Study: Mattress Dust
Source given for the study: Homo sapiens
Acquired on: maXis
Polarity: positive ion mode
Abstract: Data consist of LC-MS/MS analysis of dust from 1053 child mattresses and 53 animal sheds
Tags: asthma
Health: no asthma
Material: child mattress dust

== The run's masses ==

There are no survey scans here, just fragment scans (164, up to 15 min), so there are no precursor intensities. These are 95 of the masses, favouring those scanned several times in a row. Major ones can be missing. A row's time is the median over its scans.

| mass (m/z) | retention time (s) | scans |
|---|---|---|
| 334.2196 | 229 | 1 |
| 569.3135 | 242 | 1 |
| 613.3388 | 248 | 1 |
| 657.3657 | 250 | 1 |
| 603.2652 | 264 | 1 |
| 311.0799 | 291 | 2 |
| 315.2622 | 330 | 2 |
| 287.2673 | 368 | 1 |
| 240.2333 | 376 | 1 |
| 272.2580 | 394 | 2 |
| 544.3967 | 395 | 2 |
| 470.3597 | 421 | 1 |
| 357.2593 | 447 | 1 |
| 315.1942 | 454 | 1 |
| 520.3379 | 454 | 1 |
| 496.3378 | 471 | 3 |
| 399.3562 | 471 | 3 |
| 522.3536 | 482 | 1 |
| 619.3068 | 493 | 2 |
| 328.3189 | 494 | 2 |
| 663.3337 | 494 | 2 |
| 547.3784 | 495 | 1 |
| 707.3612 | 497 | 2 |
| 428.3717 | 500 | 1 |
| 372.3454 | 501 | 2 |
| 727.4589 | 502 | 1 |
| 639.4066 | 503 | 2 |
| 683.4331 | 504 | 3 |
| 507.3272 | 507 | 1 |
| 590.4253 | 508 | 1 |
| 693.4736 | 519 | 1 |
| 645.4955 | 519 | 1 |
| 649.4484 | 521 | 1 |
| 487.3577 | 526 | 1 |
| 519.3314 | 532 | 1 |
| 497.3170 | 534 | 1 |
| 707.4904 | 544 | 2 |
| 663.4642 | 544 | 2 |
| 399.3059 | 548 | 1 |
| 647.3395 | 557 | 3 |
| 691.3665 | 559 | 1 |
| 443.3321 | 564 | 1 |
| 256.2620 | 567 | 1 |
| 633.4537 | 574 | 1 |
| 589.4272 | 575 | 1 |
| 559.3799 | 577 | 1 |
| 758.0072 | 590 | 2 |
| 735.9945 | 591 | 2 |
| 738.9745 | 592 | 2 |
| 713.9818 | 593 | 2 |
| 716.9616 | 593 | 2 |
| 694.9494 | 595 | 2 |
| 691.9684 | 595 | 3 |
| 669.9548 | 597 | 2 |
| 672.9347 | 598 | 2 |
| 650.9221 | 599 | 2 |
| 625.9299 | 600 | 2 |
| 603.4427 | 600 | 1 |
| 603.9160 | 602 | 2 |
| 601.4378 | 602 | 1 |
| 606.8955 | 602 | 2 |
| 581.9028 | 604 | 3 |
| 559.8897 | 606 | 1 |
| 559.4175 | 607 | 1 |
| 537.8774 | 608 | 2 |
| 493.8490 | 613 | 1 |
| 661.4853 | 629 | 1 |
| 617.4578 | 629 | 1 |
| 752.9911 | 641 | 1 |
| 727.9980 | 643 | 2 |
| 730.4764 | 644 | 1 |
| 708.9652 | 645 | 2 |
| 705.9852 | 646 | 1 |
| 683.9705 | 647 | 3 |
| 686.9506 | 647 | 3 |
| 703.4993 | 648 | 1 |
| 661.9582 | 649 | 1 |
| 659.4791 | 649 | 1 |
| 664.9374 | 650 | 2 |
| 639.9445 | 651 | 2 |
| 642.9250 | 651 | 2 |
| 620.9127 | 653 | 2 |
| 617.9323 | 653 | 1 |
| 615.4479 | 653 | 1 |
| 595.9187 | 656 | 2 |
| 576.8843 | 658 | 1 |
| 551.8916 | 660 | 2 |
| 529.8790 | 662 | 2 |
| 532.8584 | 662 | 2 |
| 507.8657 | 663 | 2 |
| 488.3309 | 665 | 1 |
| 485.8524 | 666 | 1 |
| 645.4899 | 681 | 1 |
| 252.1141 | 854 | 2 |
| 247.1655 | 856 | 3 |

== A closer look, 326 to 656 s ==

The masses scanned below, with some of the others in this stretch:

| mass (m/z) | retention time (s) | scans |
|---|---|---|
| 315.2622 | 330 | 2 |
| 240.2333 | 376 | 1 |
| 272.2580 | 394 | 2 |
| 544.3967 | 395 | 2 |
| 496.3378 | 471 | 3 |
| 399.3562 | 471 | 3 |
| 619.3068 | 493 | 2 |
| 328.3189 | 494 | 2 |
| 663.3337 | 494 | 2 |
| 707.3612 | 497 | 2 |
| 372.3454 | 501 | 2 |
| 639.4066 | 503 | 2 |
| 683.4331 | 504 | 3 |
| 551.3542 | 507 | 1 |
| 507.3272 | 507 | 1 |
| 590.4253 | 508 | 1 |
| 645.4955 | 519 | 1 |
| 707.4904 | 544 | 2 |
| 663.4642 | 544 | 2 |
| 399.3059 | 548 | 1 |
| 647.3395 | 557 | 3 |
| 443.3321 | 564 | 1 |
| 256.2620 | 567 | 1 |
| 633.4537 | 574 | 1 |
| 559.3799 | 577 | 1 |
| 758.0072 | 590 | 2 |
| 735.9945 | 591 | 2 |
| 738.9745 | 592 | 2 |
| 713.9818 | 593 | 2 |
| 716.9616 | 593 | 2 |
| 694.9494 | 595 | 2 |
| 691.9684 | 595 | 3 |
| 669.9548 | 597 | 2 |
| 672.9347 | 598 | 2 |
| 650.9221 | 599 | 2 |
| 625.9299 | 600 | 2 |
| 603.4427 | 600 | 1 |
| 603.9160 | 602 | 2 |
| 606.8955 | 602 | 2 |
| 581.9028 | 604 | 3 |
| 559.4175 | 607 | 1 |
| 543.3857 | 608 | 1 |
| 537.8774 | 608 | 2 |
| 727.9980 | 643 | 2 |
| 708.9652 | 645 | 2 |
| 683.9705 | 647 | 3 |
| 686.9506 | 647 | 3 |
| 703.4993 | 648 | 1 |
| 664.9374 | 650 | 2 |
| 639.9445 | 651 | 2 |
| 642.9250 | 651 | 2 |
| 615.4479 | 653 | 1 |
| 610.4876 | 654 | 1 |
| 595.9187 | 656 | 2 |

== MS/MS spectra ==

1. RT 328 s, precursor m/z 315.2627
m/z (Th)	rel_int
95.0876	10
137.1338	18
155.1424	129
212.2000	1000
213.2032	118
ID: [M+H]+ of C17H34N2O3; best candidate, uncertain: 2-[3-(decanoylamino)propyl-dimethylazaniumyl]acetate, CCCCCCCCCC(=O)NCCC[N+](C)(C)CC(=O)[O-]. Confidence 0.54.
Annotated peaks: 212.2000 = C13H26NO+ loss of C4H9NO2; 155.1424 = C10H19O+ loss of C7H16N2O2
Candidates for C17H34N2O3 [M+H]+, with the chance of each: 2-[3-(decanoylamino)propyl-dimethylazaniumyl]acetate, CCCCCCCCCC(=O)NCCC[N+](C)(C)CC(=O)[O-], p=0.54; other, p=0.46

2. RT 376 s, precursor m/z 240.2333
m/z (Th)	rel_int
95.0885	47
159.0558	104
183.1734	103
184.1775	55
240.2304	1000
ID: Best ion formula, uncertain: C15H30NO+. A better scan would help confirm this.

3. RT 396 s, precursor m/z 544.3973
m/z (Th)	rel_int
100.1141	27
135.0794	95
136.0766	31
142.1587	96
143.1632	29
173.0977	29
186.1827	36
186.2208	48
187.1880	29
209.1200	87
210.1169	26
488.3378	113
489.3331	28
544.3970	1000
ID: Mass differences fit C4H8 to 488.3378. By mass alone: 142.1587 C9H20N+.

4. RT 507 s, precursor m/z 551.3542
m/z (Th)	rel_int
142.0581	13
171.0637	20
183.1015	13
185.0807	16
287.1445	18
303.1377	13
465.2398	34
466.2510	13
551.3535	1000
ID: Best ion formula, uncertain: C31H51O8+. A better scan would help confirm this. Confidence 0.73.
Annotated peaks: 551.3535 = C31H51O8+ (precursor); 303.1377 = C21H19O2+; 287.1445 = C21H19O+; 185.0807 = C9H13O4+; 183.1015 = C10H15O3+; 171.0637 = C8H11O4+

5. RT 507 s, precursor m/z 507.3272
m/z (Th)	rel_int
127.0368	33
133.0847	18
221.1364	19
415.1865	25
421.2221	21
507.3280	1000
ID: Best ion formula, uncertain: C29H47O7+. A better scan would help confirm this.

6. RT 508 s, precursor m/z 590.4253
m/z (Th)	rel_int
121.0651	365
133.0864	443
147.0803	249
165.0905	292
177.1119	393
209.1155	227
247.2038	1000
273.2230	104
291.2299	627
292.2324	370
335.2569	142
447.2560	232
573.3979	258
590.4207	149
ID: [M+NH4]+ of C31H56O9; a weak lead is CCCCCCCCCc1ccc(OCCOCCOCCOCCOCCOCCOCCOCCO)cc1 or something close to it. Confidence 0.52. Class: Benzene and substituted derivatives.
Annotated peaks: 590.4207 = C31H60NO9+ (precursor); 573.3979 = C31H57O9+ loss of NH3; 447.2560 = C22H39O9+ loss of C9H21N; 291.2299 = C19H31O2+; 273.2230 = C19H29O+; 247.2038 = C17H27O+; 209.1155 = C12H17O3+; 165.0905 = C10H13O2+; 147.0803 = C10H11O+; 121.0651 = C8H9O+
Candidates for C31H56O9 [M+NH4]+, with the chance of each: CCCCCCC(C)(C)c1ccc(OCCOCCOCCOCCOCCOCCOCCOCCO)cc1, p=0.19; CCCCCCCCCc1ccc(OCCOCCOCCOCCOCCOCCOCCOCCO)cc1, p=0.19; other, p=0.62

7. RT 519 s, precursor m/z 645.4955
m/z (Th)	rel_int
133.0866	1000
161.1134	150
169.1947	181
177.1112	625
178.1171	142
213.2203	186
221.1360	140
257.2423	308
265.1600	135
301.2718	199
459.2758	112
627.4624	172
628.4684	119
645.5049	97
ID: Mass differences fit NH3 to 628.4684. By mass alone: 169.1947 C12H25+.

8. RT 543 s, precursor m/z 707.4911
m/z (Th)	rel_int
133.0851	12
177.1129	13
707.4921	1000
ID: [M+Na]+ of C35H72O12; a weak lead is CCCCCCCCCCCCCOCCOCCOCCOCCOCCOCCOCCOCCOCCOCCOCCO or something close to it. Confidence 0.51. Class: Organooxygen compounds. This ion alone may not settle the call.

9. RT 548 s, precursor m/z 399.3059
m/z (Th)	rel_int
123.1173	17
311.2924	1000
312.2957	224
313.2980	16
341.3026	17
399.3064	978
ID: [M+Na]+ of C21H44O5; a weak lead is 2-[2-[2-(2-tridecan-7-yloxyethoxy)ethoxy]ethoxy]ethanol, CCCCCCC(CCCCCC)OCCOCCOCCOCCO or something close to it. Confidence 0.51. Class: Organooxygen compounds. This ion alone may not settle the call.
Annotated peaks: 399.3064 = C21H44NaO5+ (precursor); 311.2924 = C20H39O2+

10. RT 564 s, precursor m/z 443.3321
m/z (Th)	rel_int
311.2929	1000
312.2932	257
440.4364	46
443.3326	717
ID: Likely formula C23H48O6 ([M+Na]+, ion C23H48NaO6+). Confidence 0.86. Class: Organooxygen compounds. This ion alone may not settle the call.
Annotated peaks: 443.3326 = C23H48NaO6+ (precursor); 311.2929 = C20H39O2+

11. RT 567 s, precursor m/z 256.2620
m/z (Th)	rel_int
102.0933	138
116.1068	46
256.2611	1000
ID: Ion formula C16H34NO+; adduct and structure open. A better scan would help confirm this.

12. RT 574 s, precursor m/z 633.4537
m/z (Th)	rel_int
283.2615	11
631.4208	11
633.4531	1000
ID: Likely formula C32H66O10 ([M+Na]+, ion C32H66NaO10+). This ion alone may not settle the call. Confidence 0.71.
Annotated peaks: 633.4531 = C32H66NaO10+ (precursor); 283.2615 = C18H35O2+

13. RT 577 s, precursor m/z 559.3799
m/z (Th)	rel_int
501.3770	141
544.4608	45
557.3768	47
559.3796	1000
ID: Best ion formula, uncertain: C28H56NaO9+. A better scan would help confirm this. Confidence 0.74.

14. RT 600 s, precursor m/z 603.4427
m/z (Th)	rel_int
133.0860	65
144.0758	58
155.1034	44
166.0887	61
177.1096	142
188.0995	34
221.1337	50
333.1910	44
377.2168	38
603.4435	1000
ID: Likely formula C31H64O9 ([M+Na]+, ion C31H64NaO9+).

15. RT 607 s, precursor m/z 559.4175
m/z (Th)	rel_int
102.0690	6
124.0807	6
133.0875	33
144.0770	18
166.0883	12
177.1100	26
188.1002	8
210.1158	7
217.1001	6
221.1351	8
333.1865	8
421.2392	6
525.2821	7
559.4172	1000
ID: Likely formula C29H60O8 ([M+Na]+, ion C29H60NaO8+). Confidence 0.71.
Candidates for C29H60O8 [M+Na]+, with the chance of each: CCCCCCCCCCCCCOCCOCCOCCOCCOCCOCCOCCOCC, p=0.36; CCCCCCCCCCCCCCCOCCOCCOCCOCCOCCOCCOCCO, p=0.15; CCCCCCCCCCCCOCCOCCOCCOCCOCCCCCOCCOCCO, p=0.04; other, p=0.45

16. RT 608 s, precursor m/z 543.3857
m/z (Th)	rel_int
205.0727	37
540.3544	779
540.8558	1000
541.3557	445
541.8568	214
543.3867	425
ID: Ion formula C28H56NaO8+; adduct and structure open. This ion alone may not settle the call. Much of the strong signal is not assigned to this ion.

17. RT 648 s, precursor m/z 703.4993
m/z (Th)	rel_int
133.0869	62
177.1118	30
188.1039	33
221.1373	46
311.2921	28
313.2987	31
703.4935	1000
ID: [M+Na]+ of C36H72O11; a weak lead is CCCCCCCCCCCCCCCCCC(=O)OCCOCCOCCOCCOCCOCCOCCOCCOCCO or something close to it. This ion alone may not settle the call. Confidence 0.60.
Annotated peaks: 703.4935 = C36H72NaO11+ (precursor); 311.2921 = C20H39O2+

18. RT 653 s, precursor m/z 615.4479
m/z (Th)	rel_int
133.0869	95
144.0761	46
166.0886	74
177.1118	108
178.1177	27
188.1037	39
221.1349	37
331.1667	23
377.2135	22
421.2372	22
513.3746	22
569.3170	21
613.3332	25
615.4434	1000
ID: [M+Na]+ of C32H64O9; a weak lead is CCCCCCCCCCCCCCCCCC(=O)OCCOCCOCCOCCOCCOCCOCCO or something close to it. Confidence 0.52. Class: Fatty Acyls. This ion alone may not settle the call.
Annotated peaks: 615.4434 = C32H64NaO9+ (precursor); 421.2372 = C18H38NaO9+ loss of C14H26

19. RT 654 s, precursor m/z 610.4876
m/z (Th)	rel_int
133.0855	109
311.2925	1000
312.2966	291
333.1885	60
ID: Comes out with scan 18, and the two masses fit one molecule, C32H64O9, as [M+Na]+ there and [M+NH4]+ here. [M+NH4]+ of C32H64O9; a weak lead is CCCCCCCCCCCCCCCCCC(=O)OCCOCCOCCOCCOCCOCCOCCO or something close to it. Confidence 0.57. Class: Fatty Acyls.
Annotated peaks: 311.2925 = C20H39O2+

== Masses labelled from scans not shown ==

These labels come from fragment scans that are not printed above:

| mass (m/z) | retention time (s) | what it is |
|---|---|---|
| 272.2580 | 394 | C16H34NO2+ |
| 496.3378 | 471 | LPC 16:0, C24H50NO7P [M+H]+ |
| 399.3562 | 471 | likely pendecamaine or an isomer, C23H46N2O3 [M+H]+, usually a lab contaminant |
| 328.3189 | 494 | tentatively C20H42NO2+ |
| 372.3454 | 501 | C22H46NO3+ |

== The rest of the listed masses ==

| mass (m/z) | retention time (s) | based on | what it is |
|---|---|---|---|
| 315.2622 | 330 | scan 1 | tentatively 2-[3-(decanoylamino)propyl-dimethylazaniumyl]acetate, C17H34N2O3 [M+H]+, usually a lab contaminant |
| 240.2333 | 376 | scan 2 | tentatively C15H30NO+ |
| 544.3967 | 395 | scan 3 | not assigned |
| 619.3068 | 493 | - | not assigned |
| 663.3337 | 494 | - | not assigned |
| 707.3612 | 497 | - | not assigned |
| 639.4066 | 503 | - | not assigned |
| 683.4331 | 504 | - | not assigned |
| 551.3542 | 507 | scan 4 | tentatively C31H51O8+ |
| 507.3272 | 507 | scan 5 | tentatively C29H47O7+ |
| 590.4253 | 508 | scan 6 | tentatively CCCCCCCCCc1ccc(OCCOCCOCCOCCOCCOCCOCCOCCO)cc1 or an isomer, C31H56O9 [M+NH4]+, usually a lab contaminant |
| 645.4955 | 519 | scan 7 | not assigned |
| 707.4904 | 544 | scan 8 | tentatively CCCCCCCCCCCCCOCCOCCOCCOCCOCCOCCOCCOCCOCCOCCOCCO or an isomer, C35H72O12 [M+Na]+, usually a lab contaminant |
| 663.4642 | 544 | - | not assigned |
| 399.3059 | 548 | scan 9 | tentatively 2-[2-[2-(2-tridecan-7-yloxyethoxy)ethoxy]ethoxy]ethanol or an isomer, C21H44O5 [M+Na]+, usually a lab contaminant |
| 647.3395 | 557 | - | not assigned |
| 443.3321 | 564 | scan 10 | probably C23H48O6 [M+Na]+ |
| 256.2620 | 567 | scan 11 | probably C16H34NO+ |
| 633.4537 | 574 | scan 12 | probably C32H66O10 [M+Na]+ |
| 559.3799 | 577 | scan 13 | tentatively C28H56NaO9+ |
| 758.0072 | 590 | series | likely a PEG-type polymer or detergent, in a series with steps of C2H4O |
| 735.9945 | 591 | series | likely a PEG-type polymer or detergent, in a series with steps of C2H4O |
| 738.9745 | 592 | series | likely a PEG-type polymer or detergent, in a series with steps of C2H4O |
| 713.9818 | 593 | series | likely a PEG-type polymer or detergent, in a series with steps of C2H4O |
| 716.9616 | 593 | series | likely a PEG-type polymer or detergent, in a series with steps of C2H4O |
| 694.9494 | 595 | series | likely a PEG-type polymer or detergent, in a series with steps of C2H4O |
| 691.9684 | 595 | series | likely a PEG-type polymer or detergent, in a series with steps of C2H4O |
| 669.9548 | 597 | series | likely a PEG-type polymer or detergent, in a series with steps of C2H4O |
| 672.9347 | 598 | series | likely a PEG-type polymer or detergent, in a series with steps of C2H4O |
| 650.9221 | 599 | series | likely a PEG-type polymer or detergent, in a series with steps of C2H4O |
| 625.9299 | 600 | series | likely a PEG-type polymer or detergent, in a series with steps of C2H4O |
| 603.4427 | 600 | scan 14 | probably C31H64O9 [M+Na]+ |
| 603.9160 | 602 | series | likely a PEG-type polymer or detergent, in a series with steps of C2H4O |
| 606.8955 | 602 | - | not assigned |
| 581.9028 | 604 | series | likely a PEG-type polymer or detergent, in a series with steps of C2H4O |
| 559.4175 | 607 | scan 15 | probably C29H60O8 [M+Na]+ |
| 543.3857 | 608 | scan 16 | probably C28H56NaO8+ (the spectrum may be mixed) |
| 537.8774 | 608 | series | likely a PEG-type polymer or detergent, in a series with steps of C2H4O |
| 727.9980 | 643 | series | likely a PEG-type polymer or detergent, in a series with steps of C2H4O |
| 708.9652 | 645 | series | likely a PEG-type polymer or detergent, in a series with steps of C2H4O |
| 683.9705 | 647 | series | likely a PEG-type polymer or detergent, in a series with steps of C2H4O |
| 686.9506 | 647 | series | likely a PEG-type polymer or detergent, in a series with steps of C2H4O |
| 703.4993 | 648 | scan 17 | tentatively CCCCCCCCCCCCCCCCCC(=O)OCCOCCOCCOCCOCCOCCOCCOCCOCCO or an isomer, C36H72O11 [M+Na]+, usually a lab contaminant |
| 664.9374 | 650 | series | likely a PEG-type polymer or detergent, in a series with steps of C2H4O |
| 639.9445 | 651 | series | likely a PEG-type polymer or detergent, in a series with steps of C2H4O |
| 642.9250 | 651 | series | likely a PEG-type polymer or detergent, in a series with steps of C2H4O |
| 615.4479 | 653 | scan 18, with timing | probably [M+Na]+ of the molecule that gives 610.4876 (tentatively CCCCCCCCCCCCCCCCCC(=O)OCCOCCOCCOCCOCCOCCOCCO or an isomer), usually a lab contaminant |
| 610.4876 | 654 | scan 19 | tentatively CCCCCCCCCCCCCCCCCC(=O)OCCOCCOCCOCCOCCOCCOCCO or an isomer, C32H64O9 [M+NH4]+, usually a lab contaminant |
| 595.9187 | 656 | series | likely a PEG-type polymer or detergent, in a series with steps of C2H4O |

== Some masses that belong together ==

- At 654 s, 2 masses probably come from one molecule, tentatively CCCCCCCCCCCCCCCCCC(=O)OCCOCCOCCOCCOCCOCCOCCO or an isomer (C32H64O9), usually a lab contaminant: 610.4876 [M+NH4]+ and 615.4479 [M+Na]+.